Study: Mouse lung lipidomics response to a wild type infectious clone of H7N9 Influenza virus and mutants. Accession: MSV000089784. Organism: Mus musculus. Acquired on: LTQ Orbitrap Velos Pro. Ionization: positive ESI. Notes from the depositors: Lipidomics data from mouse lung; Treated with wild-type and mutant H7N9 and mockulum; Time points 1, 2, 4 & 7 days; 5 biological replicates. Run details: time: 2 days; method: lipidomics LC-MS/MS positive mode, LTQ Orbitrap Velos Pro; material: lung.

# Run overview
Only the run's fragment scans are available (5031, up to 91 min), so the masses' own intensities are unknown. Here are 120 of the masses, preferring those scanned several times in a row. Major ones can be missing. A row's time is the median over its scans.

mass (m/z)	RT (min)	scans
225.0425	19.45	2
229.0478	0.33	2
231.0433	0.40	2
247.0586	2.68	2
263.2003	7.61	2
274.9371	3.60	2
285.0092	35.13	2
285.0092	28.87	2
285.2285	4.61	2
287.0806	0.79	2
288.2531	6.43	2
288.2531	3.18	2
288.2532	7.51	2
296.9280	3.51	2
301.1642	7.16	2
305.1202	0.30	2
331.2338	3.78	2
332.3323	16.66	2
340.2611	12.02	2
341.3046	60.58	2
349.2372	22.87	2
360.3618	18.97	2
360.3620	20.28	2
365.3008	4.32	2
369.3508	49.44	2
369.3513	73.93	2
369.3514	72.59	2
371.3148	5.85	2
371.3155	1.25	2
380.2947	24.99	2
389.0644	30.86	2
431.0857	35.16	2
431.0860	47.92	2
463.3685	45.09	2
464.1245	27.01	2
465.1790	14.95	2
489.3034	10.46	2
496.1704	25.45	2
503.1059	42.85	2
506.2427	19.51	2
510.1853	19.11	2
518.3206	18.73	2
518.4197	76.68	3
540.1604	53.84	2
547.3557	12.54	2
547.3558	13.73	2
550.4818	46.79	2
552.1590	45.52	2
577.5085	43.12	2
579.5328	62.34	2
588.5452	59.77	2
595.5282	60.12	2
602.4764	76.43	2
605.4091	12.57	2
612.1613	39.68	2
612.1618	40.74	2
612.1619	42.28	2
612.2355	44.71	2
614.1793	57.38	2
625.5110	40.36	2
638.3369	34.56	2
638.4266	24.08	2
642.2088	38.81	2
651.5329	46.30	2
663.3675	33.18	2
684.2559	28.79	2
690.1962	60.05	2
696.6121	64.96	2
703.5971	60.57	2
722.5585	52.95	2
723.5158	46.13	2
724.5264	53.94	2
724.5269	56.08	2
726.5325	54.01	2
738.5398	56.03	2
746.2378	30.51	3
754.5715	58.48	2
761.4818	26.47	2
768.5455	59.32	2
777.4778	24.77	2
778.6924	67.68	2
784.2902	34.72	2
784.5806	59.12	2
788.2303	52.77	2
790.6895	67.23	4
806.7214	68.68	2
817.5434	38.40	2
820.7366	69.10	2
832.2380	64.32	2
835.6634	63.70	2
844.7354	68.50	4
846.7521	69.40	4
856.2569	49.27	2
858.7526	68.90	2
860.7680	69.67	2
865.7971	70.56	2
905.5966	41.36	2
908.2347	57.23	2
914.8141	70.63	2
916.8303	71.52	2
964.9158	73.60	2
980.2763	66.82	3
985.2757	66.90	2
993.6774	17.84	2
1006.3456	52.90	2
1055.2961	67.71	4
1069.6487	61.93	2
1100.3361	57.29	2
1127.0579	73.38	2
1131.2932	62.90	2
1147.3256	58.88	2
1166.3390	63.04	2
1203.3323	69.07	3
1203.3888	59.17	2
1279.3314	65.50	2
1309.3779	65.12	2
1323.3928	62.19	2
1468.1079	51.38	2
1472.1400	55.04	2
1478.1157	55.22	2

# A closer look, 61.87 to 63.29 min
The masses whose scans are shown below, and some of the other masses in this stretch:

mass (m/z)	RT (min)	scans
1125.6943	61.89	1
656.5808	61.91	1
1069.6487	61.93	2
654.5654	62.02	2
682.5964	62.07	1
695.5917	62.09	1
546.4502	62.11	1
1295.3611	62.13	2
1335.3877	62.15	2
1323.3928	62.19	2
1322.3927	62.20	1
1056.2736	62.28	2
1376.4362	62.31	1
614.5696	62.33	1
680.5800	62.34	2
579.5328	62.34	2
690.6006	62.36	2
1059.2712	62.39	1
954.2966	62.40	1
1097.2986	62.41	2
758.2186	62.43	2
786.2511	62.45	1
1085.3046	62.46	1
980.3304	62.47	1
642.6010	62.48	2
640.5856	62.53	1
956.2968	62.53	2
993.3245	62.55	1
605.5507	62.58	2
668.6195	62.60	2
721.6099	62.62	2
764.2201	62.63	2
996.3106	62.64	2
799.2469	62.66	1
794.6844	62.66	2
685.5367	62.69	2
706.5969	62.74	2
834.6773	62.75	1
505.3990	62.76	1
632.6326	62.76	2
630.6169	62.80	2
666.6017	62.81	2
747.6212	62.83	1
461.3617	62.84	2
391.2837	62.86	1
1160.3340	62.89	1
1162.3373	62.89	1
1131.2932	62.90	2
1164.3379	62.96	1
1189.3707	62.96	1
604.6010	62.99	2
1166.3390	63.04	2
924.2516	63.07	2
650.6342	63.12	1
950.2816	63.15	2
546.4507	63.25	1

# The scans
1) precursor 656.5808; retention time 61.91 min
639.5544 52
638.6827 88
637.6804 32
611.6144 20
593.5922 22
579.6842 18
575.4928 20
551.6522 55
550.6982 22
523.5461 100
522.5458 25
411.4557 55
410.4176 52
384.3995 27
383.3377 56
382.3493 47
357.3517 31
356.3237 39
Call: Ion formula probably C39H78NO6+.

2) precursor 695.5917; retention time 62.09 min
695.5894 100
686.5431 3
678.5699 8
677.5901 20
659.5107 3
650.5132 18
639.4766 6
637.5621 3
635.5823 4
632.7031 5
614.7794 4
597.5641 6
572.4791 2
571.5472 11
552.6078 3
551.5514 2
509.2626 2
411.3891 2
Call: Ion formula probably C41H79N2O6+. Another ion of the same compound would help confirm this.

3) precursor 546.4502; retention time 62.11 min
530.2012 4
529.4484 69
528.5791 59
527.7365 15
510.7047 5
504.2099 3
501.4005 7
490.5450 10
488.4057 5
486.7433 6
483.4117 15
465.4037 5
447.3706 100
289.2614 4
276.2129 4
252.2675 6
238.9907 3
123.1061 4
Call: Ion formula probably C34H60NO4+. (p = 0.60).
Annotated peaks:
  m/z 252.2675 C17H34N+
  m/z 447.3706 C28H49NO3+•
  m/z 529.4484 C34H59NO3+•

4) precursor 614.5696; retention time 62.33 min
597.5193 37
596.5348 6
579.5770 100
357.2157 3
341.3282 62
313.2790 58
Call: Ion formula probably C37H76NO5+.

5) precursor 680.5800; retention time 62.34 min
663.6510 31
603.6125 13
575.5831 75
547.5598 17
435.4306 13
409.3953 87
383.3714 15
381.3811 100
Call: The ion is C41H78NO6+. This scan alone may not settle the call.

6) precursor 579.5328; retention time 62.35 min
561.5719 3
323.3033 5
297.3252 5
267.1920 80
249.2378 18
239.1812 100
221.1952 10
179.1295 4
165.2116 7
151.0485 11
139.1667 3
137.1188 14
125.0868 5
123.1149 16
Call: The ion is C37H71O4+. This scan alone may not settle the call.

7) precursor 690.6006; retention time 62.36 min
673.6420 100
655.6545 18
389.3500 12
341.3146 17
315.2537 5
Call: The ion is C43H80NO5+. This scan alone may not settle the call. Much of the strong signal is not assigned to this ion.

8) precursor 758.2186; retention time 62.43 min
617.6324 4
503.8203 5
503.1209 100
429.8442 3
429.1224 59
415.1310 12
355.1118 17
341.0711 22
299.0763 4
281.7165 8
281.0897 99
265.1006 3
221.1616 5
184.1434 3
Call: Likely siloxane background ion. This scan alone may not settle the call. (p = 0.93)

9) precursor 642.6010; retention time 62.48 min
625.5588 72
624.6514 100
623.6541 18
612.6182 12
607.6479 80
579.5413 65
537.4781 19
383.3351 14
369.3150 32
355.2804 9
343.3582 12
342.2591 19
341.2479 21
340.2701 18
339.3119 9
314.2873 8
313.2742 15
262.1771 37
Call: Ion formula probably C39H80NO5+. Much of the strong signal is not assigned to this ion.

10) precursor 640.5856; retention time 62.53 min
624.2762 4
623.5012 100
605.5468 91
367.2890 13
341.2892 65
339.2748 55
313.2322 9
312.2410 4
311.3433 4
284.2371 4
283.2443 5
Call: Ion formula probably C39H78NO5+. This scan alone may not settle the call.

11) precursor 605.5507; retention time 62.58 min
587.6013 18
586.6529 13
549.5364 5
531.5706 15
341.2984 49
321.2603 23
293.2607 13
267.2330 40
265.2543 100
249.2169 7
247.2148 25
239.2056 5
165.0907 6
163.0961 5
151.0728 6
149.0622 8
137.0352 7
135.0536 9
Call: Ion formula probably C39H73O4+. This scan alone may not settle the call.

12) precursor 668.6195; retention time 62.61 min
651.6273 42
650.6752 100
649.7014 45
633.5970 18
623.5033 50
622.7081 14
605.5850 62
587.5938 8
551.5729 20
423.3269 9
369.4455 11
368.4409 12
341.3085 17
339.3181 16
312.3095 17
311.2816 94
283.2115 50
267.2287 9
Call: Ion formula probably C41H82NO5+. This scan alone may not settle the call.

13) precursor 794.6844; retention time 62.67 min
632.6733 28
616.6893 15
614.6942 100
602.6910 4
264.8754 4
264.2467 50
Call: The ion is C48H92NO7+. This scan alone may not settle the call.

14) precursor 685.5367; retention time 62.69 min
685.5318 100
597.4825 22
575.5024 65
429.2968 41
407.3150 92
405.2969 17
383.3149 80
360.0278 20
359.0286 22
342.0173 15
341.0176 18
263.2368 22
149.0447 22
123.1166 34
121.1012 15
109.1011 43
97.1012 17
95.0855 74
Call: Small ions: 123.1166 C9H15+, 121.1012 C9H13+, 109.1011 C8H13+, 97.1012 C7H13+, 95.0855 C7H11+.

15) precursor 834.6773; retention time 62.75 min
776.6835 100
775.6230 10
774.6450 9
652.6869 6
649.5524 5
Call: A weak lead: HexCer 42:1;O2, C48H93NO8, [M+Na]+. Another ion of the same compound would help confirm this. (p = 0.70)

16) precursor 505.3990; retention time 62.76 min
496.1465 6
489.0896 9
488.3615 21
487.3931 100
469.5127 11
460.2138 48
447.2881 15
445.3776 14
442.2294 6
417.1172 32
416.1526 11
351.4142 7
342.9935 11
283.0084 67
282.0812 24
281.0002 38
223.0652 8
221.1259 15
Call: Likely siloxane background ion. This scan alone may not settle the call. (p = 0.93)

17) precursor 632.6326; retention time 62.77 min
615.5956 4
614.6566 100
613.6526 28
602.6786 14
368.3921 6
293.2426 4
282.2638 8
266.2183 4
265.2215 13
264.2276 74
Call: The ion is C42H82NO2+. This scan alone may not settle the call. Much of the strong signal is not assigned to this ion.

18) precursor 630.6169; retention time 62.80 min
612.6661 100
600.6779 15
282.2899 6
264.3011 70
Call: The ion is C42H80NO2+. This scan alone may not settle the call. Much of the strong signal is not assigned to this ion.

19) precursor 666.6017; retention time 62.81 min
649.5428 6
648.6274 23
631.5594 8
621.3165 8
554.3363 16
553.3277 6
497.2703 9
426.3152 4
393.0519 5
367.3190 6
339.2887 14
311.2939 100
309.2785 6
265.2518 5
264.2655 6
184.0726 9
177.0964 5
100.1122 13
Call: Ion C41H80NO5+, likely [M+NH4]+ of C41H76O5; structure open. (p = 1.00). Class: Glycerolipids.
Annotated peaks:
  m/z 265.2518 C18H33O+
  m/z 309.2785 C20H37O2+
  m/z 311.2939 C20H39O2+
  m/z 339.2887 C21H39O3+
  m/z 367.3190 C23H43O3+

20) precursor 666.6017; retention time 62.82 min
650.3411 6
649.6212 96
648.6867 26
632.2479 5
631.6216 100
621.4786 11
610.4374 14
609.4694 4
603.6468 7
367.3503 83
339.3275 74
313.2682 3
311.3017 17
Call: Ion formula probably C41H80NO5+. Much of the strong signal is not assigned to this ion.

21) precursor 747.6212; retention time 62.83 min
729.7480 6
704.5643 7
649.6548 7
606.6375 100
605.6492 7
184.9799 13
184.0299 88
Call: Ion formula probably C45H83N2O6+. Another ion of the same compound would help confirm this.

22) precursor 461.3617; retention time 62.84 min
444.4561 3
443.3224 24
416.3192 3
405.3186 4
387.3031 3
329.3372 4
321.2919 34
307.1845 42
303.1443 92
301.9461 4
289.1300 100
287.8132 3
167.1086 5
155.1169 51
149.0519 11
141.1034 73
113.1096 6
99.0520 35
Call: The ion is C29H49O4+. This scan alone may not settle the call. Much of the strong signal is not assigned to this ion.

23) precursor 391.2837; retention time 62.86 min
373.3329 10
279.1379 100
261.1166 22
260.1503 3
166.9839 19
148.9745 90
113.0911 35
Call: Ion formula probably C24H39O4+. This scan alone may not settle the call. Much of the strong signal is not assigned to this ion.

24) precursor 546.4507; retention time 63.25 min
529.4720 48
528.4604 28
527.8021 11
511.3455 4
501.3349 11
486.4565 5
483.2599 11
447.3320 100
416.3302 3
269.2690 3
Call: Ion formula probably C34H60NO4+. This scan alone may not settle the call.

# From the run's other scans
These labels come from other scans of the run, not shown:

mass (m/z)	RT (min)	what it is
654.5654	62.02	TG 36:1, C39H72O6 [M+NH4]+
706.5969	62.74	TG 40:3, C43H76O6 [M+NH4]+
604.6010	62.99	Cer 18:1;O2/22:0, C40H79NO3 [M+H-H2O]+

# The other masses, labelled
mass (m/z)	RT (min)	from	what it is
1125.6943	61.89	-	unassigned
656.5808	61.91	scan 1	tentatively C39H78NO6+
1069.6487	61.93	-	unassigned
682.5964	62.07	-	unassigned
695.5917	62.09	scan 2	tentatively C41H79N2O6+
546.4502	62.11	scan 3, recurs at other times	tentatively C34H60NO4+ (perhaps background, or a peak's tail)
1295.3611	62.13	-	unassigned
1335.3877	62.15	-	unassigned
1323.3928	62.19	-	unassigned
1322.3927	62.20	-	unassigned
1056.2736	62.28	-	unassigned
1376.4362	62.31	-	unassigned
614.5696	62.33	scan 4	tentatively C37H76NO5+
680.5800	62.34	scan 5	probably C41H78NO6+
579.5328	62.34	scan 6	probably C37H71O4+
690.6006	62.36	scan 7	probably C43H80NO5+ (the spectrum may be mixed)
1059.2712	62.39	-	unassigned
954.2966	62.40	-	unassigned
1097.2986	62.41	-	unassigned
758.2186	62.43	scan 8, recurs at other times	probably a siloxane background ion (perhaps background, or a peak's tail)
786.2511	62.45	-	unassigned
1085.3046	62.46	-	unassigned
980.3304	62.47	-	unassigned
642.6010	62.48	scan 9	tentatively C39H80NO5+ (the spectrum may be mixed)
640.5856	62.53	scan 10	tentatively C39H78NO5+
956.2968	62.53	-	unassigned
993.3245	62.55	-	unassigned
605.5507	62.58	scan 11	tentatively C39H73O4+
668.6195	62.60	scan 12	tentatively C41H82NO5+
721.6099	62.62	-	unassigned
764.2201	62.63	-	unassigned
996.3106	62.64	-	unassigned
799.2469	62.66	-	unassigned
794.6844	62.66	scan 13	probably C48H92NO7+
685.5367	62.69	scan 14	unassigned
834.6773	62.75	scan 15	tentatively HexCer 42:1;O2, C48H93NO8 [M+Na]+
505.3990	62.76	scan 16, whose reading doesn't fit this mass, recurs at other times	unassigned (perhaps background, or a peak's tail)
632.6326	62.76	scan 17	probably C42H82NO2+ (the spectrum may be mixed)
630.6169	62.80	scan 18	probably C42H80NO2+ (the spectrum may be mixed)
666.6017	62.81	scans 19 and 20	probably C41H76O5 [M+NH4]+
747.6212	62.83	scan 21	tentatively C45H83N2O6+
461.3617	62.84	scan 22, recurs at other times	probably C29H49O4+ (the spectrum may be mixed) (perhaps background, or a peak's tail)
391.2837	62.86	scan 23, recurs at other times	tentatively C24H39O4+ (the spectrum may be mixed) (perhaps background, or a peak's tail)
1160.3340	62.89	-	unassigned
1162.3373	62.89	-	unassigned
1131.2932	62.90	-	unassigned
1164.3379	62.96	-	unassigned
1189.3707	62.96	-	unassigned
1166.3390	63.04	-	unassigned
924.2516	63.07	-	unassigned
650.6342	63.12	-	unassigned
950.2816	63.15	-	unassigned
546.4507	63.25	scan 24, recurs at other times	tentatively C34H60NO4+ (perhaps background, or a peak's tail)